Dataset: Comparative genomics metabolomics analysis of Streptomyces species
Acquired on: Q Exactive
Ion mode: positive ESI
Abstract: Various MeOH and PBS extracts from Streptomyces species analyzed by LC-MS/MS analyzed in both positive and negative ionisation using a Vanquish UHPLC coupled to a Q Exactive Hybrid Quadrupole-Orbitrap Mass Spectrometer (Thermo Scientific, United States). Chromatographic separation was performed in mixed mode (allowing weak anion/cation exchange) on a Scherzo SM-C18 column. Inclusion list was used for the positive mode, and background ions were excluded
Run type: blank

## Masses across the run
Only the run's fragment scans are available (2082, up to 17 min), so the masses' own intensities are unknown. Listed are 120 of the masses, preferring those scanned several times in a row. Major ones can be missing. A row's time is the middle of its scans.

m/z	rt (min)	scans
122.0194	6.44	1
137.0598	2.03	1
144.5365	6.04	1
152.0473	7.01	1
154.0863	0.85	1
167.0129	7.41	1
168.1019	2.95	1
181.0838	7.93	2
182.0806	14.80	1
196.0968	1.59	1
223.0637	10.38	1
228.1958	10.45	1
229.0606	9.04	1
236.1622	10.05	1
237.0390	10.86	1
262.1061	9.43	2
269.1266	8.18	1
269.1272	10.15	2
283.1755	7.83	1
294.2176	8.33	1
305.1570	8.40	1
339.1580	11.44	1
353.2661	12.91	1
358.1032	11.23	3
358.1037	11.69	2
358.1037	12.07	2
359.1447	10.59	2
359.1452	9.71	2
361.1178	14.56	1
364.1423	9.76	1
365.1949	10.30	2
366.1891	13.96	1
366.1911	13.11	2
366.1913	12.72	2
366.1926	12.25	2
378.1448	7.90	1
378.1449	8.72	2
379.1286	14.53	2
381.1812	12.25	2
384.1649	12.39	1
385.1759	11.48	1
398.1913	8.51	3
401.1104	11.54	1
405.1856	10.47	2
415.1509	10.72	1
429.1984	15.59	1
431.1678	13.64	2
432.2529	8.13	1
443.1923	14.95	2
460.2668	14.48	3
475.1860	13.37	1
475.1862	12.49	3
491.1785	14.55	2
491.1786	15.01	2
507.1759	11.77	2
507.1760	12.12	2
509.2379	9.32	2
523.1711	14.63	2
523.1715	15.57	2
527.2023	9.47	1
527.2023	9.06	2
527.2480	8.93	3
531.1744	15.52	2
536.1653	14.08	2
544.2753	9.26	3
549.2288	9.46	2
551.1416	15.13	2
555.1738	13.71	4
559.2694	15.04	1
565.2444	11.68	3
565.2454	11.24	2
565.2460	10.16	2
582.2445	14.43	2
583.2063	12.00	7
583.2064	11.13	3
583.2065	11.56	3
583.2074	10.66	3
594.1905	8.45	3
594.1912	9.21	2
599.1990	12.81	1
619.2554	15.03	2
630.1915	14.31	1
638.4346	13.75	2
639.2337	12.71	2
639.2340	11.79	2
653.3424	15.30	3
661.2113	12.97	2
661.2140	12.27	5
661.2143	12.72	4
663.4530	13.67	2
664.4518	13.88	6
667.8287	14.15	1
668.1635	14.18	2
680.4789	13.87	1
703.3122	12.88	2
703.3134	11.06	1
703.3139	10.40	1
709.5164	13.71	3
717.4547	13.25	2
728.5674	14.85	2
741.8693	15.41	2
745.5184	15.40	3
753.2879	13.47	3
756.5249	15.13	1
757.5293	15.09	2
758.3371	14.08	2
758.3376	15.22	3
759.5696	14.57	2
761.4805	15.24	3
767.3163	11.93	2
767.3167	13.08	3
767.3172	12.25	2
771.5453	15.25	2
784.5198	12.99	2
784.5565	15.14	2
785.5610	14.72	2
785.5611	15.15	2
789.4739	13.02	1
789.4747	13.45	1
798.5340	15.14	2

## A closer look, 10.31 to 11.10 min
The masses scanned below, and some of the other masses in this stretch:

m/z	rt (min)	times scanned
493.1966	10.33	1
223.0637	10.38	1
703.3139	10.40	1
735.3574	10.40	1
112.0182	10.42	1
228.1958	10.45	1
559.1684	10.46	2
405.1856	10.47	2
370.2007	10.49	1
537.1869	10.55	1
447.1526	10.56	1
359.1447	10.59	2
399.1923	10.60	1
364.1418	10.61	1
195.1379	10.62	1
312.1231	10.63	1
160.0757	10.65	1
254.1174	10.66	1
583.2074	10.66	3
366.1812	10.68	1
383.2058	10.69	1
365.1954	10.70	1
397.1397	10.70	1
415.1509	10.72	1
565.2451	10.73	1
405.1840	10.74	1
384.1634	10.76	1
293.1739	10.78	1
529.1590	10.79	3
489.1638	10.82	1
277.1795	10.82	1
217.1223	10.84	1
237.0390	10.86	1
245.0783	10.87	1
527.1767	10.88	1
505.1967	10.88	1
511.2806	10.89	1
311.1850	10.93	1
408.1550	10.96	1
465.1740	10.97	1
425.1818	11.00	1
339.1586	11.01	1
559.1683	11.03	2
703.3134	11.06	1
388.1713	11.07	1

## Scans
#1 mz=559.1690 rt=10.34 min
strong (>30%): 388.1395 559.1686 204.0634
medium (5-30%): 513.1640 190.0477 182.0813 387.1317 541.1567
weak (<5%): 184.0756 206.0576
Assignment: Ranked ion formulas (unconfirmed): C28H28N2NaO9+, score 0.19. Neutral losses: CH2O2 to 513.1640.

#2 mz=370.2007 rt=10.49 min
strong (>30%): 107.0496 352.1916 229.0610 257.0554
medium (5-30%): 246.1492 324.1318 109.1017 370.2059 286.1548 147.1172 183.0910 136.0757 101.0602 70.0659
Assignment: Tentative composition C22H28NO4+. (p = 0.82).
Annotated peaks:
- m/z 70.0659 C4H8N+
- m/z 101.0602 C5H9O2+
- m/z 107.0496 C7H7O+
- m/z 109.1017 C8H13+
- m/z 136.0757 C8H10NO+
- m/z 147.1172 C11H15+
- m/z 246.1492 C15H20NO2+
- m/z 352.1916 C22H26NO3+ (H2O lost)
- m/z 370.2059 precursor

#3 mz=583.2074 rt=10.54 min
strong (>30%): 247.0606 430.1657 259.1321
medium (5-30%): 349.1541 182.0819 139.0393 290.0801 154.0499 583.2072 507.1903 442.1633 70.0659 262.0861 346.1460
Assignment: By mass alone: 139.0393 C7H7O3+, 70.0659 C4H8N+.

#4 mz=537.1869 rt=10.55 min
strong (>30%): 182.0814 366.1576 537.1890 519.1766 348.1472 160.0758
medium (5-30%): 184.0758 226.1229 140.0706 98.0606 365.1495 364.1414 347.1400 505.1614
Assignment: Ranked ion formulas (unconfirmed): C28H29N2O9+, score 0.66. The first would be C28H28N2O9 as [M+H]+. Assuming C28H29N2O9+: fragment formulas: 519.1766 C28H27N2O8+, 505.1614 C27H25N2O8+, 365.1495 C21H21N2O4+, 364.1414 C18H22NO7+, 347.1400 C21H19N2O3+, 226.1229 C15H16NO+, 184.0758 C12H10NO+, 182.0814 C9H12NO3+, 160.0758 C10H10NO+, 140.0706 C7H10NO2+, 98.0606 C5H8NO+. Neutral losses: H2O to 519.1766.

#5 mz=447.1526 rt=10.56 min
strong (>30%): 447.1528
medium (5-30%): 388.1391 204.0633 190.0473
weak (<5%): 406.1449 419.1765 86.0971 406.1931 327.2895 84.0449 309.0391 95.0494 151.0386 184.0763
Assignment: Tentative composition C23H24N2NaO6+. (p = 0.84).
Annotated peaks:
- m/z 84.0449 C4H6NO+
- m/z 86.0971 C5H12N+
- m/z 95.0494 C6H7O+
- m/z 151.0386 C8H7O3+
- m/z 184.0763 C12H10NO+
- m/z 190.0473 C8H9NNaO3+
- m/z 204.0633 C9H11NNaO3+
- m/z 388.1391 C21H21N2NaO4+•
- m/z 447.1528 precursor

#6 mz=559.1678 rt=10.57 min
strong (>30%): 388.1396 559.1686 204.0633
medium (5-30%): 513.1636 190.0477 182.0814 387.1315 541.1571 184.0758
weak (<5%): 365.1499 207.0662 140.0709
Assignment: Ranked ion formulas (unconfirmed): C25H27N4O11+, score 0.20. Neutral losses: CH2O2 to 513.1636.

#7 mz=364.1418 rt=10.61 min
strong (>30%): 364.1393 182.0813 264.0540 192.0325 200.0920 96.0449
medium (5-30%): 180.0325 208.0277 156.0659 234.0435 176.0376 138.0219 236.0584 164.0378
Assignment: Ranked ion formulas (unconfirmed): C15H26NO7S+, score 0.87. The first would be C15H25NO7S as [M+H]+. Assuming C15H26NO7S+: assigned product ions: 264.0540 C9H14NO6S+, 234.0435 C8H12NO5S+, 208.0277 C6H10NO5S+, 200.0920 C9H14NO4+, 192.0325 C6H10NO4S+, 182.0813 C9H12NO3+, 180.0325 C5H10NO4S+, 176.0376 C6H10NO3S+, 164.0378 C5H10NO3S+, 156.0659 C7H10NO3+, 138.0219 C3H8NO3S+, 96.0449 C5H6NO+.

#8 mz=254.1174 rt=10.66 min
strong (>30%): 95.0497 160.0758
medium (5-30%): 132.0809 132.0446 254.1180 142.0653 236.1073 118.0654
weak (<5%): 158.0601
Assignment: Ion formula C16H16NO2+; adduct and structure open. (p = 0.99).
Annotated peaks:
- m/z 95.0497 C6H7O+
- m/z 118.0654 C8H8N+
- m/z 132.0446 C8H6NO+
- m/z 132.0809 C9H10N+
- m/z 142.0653 C10H8N+
- m/z 160.0758 C10H10NO+ (C6H6O lost)
- m/z 236.1073 C16H14NO+ (H2O lost)
- m/z 254.1180 precursor

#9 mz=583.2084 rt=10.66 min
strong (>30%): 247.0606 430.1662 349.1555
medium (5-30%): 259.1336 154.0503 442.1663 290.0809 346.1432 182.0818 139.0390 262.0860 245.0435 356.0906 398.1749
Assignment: By mass alone: 154.0503 C7H8NO3+.

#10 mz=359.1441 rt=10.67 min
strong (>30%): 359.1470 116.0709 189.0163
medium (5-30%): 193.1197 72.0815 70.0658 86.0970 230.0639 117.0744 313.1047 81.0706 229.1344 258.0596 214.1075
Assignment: Tentative composition C15H23N2O8+. This scan alone may not settle the call. (p = 0.58).
Annotated peaks:
- m/z 70.0658 C4H8N+
- m/z 72.0815 C4H10N+
- m/z 81.0706 C6H9+
- m/z 86.0970 C5H12N+
- m/z 116.0709 C5H10NO2+
- m/z 193.1197 C7H17N2O4+
- m/z 214.1075 C10H16NO4+
- m/z 229.1344 C14H17N2O+
- m/z 313.1047 C13H17N2O7+ (C2H6O lost)
- m/z 359.1470 precursor

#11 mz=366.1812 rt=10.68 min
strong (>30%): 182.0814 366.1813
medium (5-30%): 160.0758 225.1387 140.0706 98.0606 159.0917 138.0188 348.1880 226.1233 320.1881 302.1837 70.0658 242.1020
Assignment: Ranked ion formulas (unconfirmed): C21H24N3O3+, score 0.80. The first would be C21H23N3O3 as [M+H]+. Assuming C21H24N3O3+: assigned product ions: 226.1233 C15H16NO+, 225.1387 C15H17N2+, 182.0814 C9H12NO3+, 160.0758 C10H10NO+, 159.0917 C10H11N2+, 140.0706 C7H10NO2+, 138.0188 C6H4NO3+, 98.0606 C5H8NO+, 70.0658 C4H8N+.

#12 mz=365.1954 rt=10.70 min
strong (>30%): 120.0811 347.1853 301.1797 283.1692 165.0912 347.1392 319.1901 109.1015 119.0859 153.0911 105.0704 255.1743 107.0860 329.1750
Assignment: Neutral losses: H2O to 347.1853, 2 H2O to 329.1750, CH2O2 to 319.1901, CH2O2 + H2O to 301.1797. By mass alone: 120.0811 C8H10N+, 119.0859 C9H11+, 109.1015 C8H13+, 107.0860 C8H11+, 105.0704 C8H9+. Often a marker: 120.0811 (phenylalanine immonium); isomers are possible.

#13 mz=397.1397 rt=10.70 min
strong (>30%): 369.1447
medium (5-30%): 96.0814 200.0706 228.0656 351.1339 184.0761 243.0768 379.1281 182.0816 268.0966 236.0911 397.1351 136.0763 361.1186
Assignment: Ion formula C21H21N2O6+; adduct and structure open. (p = 0.98).
Annotated peaks:
- m/z 96.0814 C6H10N+
- m/z 136.0763 C8H10NO+
- m/z 182.0816 C9H12NO3+
- m/z 184.0761 C12H10NO+
- m/z 200.0706 C12H10NO2+
- m/z 228.0656 C13H10NO3+
- m/z 243.0768 C13H11N2O3+
- m/z 268.0966 C16H14NO3+
- m/z 351.1339 C20H19N2O4+ (CH2O2 lost)
- m/z 361.1186 C21H17N2O4+ (2 H2O lost)
- m/z 369.1447 C20H21N2O5+ (CO lost)

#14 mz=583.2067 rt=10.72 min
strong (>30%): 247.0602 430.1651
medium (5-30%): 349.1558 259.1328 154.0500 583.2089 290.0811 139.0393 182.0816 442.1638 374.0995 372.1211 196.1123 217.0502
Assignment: Ranked ion formulas (unconfirmed): C33H31N2O8+, score 0.14. By mass alone: 154.0500 C7H8NO3+, 139.0393 C7H7O3+.

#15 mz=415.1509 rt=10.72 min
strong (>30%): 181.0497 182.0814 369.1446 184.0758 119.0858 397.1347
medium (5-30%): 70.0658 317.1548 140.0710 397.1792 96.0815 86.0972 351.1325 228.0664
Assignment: Ranked ion formulas (unconfirmed): C21H23N2O7+, score 0.66. The first would be C21H22N2O7 as [M+H]+. Assuming C21H23N2O7+: assigned ions: 369.1446 C20H21N2O5+, 228.0664 C13H10NO3+, 184.0758 C12H10NO+, 182.0814 C9H12NO3+, 181.0497 C9H9O4+, 140.0710 C7H10NO2+, 119.0858 C9H11+, 96.0815 C6H10N+, 86.0972 C5H12N+, 70.0658 C4H8N+.

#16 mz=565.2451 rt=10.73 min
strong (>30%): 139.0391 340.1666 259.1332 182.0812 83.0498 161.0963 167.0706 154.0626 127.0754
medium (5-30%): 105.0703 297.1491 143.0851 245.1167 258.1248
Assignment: By mass alone: 139.0391 C7H7O3+, 127.0754 C7H11O2+, 105.0703 C8H9+, 83.0498 C5H7O+.

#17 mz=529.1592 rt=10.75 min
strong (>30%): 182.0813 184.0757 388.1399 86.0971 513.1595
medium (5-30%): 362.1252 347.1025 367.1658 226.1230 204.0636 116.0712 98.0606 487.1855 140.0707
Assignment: Neutral losses: C2H8NO4P to 388.1399. By mass alone: 140.0707 C7H10NO2+, 116.0712 C5H10NO2+, 98.0606 C5H8NO+, 86.0971 C5H12N+.

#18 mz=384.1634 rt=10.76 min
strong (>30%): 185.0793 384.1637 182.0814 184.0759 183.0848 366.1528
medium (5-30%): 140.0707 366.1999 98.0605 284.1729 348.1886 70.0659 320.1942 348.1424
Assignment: Ranked ion formulas (unconfirmed): C16H27NNaO8+, score 0.75. The first would be C16H27NO8 as [M+Na]+. Assuming C16H27NNaO8+: assigned ions: 366.1528 C16H25NNaO7+, 185.0793 C7H14NaO4+, 184.0759 C12H10NO+, 182.0814 C9H12NO3+, 140.0707 C7H10NO2+, 98.0605 C5H8NO+, 70.0659 C4H8N+. Neutral losses: H2O to 366.1528, 2 H2O to 348.1424.

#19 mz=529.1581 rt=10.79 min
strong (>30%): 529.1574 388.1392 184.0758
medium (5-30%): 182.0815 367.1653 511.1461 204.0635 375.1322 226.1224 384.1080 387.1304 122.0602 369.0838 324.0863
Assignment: Neutral losses: C2H8NO4P to 388.1392. By mass alone: 122.0602 C7H8NO+.

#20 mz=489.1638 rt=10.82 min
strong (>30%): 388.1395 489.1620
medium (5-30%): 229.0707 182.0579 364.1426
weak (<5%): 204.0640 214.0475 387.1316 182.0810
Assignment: Ion C25H26N2NaO7+, likely [M+Na]+ of C25H26N2O7; structure open. (p = 0.78).
Annotated peaks:
- m/z 182.0579 C10H9NNaO+
- m/z 204.0640 C9H11NNaO3+
- m/z 214.0475 C10H9NNaO3+
- m/z 229.0707 C10H13O6+
- m/z 387.1316 C21H20N2NaO4+
- m/z 388.1395 C20H22NO7+
- m/z 489.1620 precursor

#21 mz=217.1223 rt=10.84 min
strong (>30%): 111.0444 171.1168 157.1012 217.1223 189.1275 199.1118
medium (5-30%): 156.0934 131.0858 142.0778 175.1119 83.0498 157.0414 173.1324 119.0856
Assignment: Ion formula C14H17O2+; adduct and structure open. (p = 1.00).
Annotated peaks:
- m/z 83.0498 C5H7O+
- m/z 111.0444 C6H7O2+
- m/z 119.0856 C9H11+ (C5H6O2 lost)
- m/z 131.0858 C10H11+ (C4H6O2 lost)
- m/z 142.0778 C11H10+•
- m/z 156.0934 C12H12+•
- m/z 157.1012 C12H13+ (C2H4O2 lost)
- m/z 171.1168 C13H15+ (CH2O2 lost)
- m/z 173.1324 C13H17+ (CO2 lost)
- m/z 175.1119 C12H15O+ (C2H2O lost)
- m/z 189.1275 C13H17O+ (CO lost)
- m/z 199.1118 C14H15O+ (H2O lost)
- m/z 217.1223 precursor

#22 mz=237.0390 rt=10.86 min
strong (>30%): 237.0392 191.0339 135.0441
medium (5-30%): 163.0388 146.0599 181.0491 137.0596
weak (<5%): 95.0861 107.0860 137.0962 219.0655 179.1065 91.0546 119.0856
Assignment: Ion C11H9O6+, likely [M+H]+ of C11H8O6; structure open. (p = 0.97).
Ranked candidates for C11H8O6 [M+H]+:
- 6-Methoxy-8-hydroxyisocoumarin-3-carboxylic acid, COc1cc(O)c2c(=O)oc(C(=O)O)cc2c1 (0.16)
- not listed (0.84)
Annotated peaks:
- m/z 91.0546 C7H7+
- m/z 135.0441 C8H7O2+
- m/z 137.0596 C8H9O2+ (C3O4 lost)
- m/z 163.0388 C9H7O3+ (C2H2O3 lost)
- m/z 181.0491 C9H9O4+ (C2O2 lost)
- m/z 191.0339 C10H7O4+ (CH2O2 lost)
- m/z 237.0392 precursor

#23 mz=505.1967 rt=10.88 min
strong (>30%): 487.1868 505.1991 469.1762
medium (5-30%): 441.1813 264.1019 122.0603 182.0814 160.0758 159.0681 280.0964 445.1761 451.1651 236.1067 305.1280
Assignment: Ion C28H29N2O7+, likely [M+H]+ of C28H28N2O7; structure open. (p = 0.85).
Annotated peaks:
- m/z 122.0603 C7H8NO+
- m/z 160.0758 C10H10NO+
- m/z 182.0814 C9H12NO3+
- m/z 264.1019 C17H14NO2+
- m/z 441.1813 C27H25N2O4+ (CH2O2 + H2O lost)
- m/z 445.1761 C26H25N2O5+ (C2H4O2 lost)
- m/z 451.1651 C28H23N2O4+ (3 H2O lost)
- m/z 469.1762 C28H25N2O5+ (2 H2O lost)
- m/z 487.1868 C28H27N2O6+ (H2O lost)
- m/z 505.1991 precursor

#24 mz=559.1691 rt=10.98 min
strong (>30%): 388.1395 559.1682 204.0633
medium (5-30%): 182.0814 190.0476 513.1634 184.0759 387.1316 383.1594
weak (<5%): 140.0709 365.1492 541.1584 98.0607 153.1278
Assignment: Ranked ion formulas (unconfirmed): C28H28N2NaO9+, score 0.49.

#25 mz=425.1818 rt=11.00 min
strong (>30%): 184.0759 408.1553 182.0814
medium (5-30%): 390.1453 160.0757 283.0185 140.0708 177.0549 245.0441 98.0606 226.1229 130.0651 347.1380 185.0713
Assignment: Ranked ion formulas (unconfirmed): C22H25N4O5+, score 0.84; C18H31N2NaO6P+, score 0.11. The first would be C22H24N4O5 as [M+H]+. Assuming C22H25N4O5+: peaks explained: 408.1553 C22H22N3O5+, 390.1453 C22H20N3O4+, 226.1229 C15H16NO+, 185.0713 C11H9N2O+, 184.0759 C12H10NO+, 182.0814 C9H12NO3+, 177.0549 C10H9O3+, 160.0757 C10H10NO+, 140.0708 C7H10NO2+, 130.0651 C9H8N+, 98.0606 C5H8NO+. Neutral losses: NH3 to 408.1553, H2O + NH3 to 390.1453.

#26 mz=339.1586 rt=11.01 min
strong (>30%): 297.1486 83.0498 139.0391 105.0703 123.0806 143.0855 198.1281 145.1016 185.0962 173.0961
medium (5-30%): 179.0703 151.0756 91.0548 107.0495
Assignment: Neutral losses: C2H2O to 297.1486. By mass alone: 145.1016 C11H13+, 143.0855 C11H11+, 139.0391 C7H7O3+, 123.0806 C8H11O+, 107.0495 C7H7O+, 105.0703 C8H9+, 91.0548 C7H7+, 83.0498 C5H7O+. Often a marker: 91.0548 (benzyl or tropylium); isomers are possible.

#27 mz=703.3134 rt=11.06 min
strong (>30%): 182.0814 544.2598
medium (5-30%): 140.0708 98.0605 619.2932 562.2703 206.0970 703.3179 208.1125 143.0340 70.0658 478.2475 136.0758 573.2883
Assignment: Ranked ion formulas (unconfirmed): C38H44FN4O8+, score 0.84. The first would be C38H43FN4O8 as [M+H]+. Assuming C38H44FN4O8+: fragments: 544.2598 C35H34N3O3+, 208.1125 C15H14N+, 206.0970 C15H12N+, 182.0814 C9H12NO3+, 143.0340 C6H7O4+, 140.0708 C7H10NO2+, 136.0758 C8H10NO+, 98.0605 C5H8NO+, 70.0658 C4H8N+.

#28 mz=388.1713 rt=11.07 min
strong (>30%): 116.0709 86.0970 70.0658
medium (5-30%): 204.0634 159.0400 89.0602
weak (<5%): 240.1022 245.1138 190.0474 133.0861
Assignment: Ion C16H26N3O8+, likely [M+H]+ of C16H25N3O8; structure open. (p = 0.99). Likely class: Carboxylic acids and derivatives.
Annotated peaks:
- m/z 70.0658 C4H8N+
- m/z 86.0970 C5H12N+
- m/z 89.0602 C4H9O2+
- m/z 116.0709 C5H10NO2+
- m/z 159.0400 C5H7N2O4+
- m/z 240.1022 C15H14NO2+
- m/z 245.1138 C10H17N2O5+

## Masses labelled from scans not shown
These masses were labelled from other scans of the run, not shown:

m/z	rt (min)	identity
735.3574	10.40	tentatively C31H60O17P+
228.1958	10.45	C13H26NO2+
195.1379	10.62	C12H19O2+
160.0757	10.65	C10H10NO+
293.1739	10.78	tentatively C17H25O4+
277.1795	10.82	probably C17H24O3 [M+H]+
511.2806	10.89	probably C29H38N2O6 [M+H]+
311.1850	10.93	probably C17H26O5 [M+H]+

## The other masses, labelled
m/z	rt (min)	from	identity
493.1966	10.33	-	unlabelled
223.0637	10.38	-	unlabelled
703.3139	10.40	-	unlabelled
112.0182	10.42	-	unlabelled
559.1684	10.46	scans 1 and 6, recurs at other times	unlabelled (perhaps background, or a peak's tail)
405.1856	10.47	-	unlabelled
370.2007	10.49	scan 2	tentatively C22H28NO4+
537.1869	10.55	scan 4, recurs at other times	unlabelled (perhaps background, or a peak's tail)
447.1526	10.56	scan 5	tentatively C23H24N2NaO6+
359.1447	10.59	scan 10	tentatively C15H23N2O8+
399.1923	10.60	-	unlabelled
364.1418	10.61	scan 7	unlabelled
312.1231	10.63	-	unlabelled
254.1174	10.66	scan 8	C16H16NO2+
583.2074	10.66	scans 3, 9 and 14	unlabelled
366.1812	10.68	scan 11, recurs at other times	unlabelled (perhaps background, or a peak's tail)
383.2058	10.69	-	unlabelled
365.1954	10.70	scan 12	unlabelled
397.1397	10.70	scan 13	C21H21N2O6+
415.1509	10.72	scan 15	unlabelled
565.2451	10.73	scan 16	unlabelled
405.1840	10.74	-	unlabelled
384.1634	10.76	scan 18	unlabelled
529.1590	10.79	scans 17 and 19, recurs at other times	unlabelled (perhaps background, or a peak's tail)
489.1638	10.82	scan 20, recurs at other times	probably C25H26N2O7 [M+Na]+ (perhaps background, or a peak's tail)
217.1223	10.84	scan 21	C14H17O2+
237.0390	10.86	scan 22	probably C11H8O6 [M+H]+
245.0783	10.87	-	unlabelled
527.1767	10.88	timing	probably [M+Na]+ of the molecule that gives 505.1967 (C28H28N2O7)
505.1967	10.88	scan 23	probably C28H28N2O7 [M+H]+
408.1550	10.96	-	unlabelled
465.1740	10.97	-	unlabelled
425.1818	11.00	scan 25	unlabelled
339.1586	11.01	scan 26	unlabelled
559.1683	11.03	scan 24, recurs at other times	unlabelled (perhaps background, or a peak's tail)
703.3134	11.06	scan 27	unlabelled
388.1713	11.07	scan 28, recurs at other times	probably C16H25N3O8 [M+H]+ (perhaps background, or a peak's tail)

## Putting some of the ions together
- At 10.88 min, 2 masses probably come from one molecule, C28H28N2O7: 505.1967 [M+H]+ and 527.1767 [M+Na]+.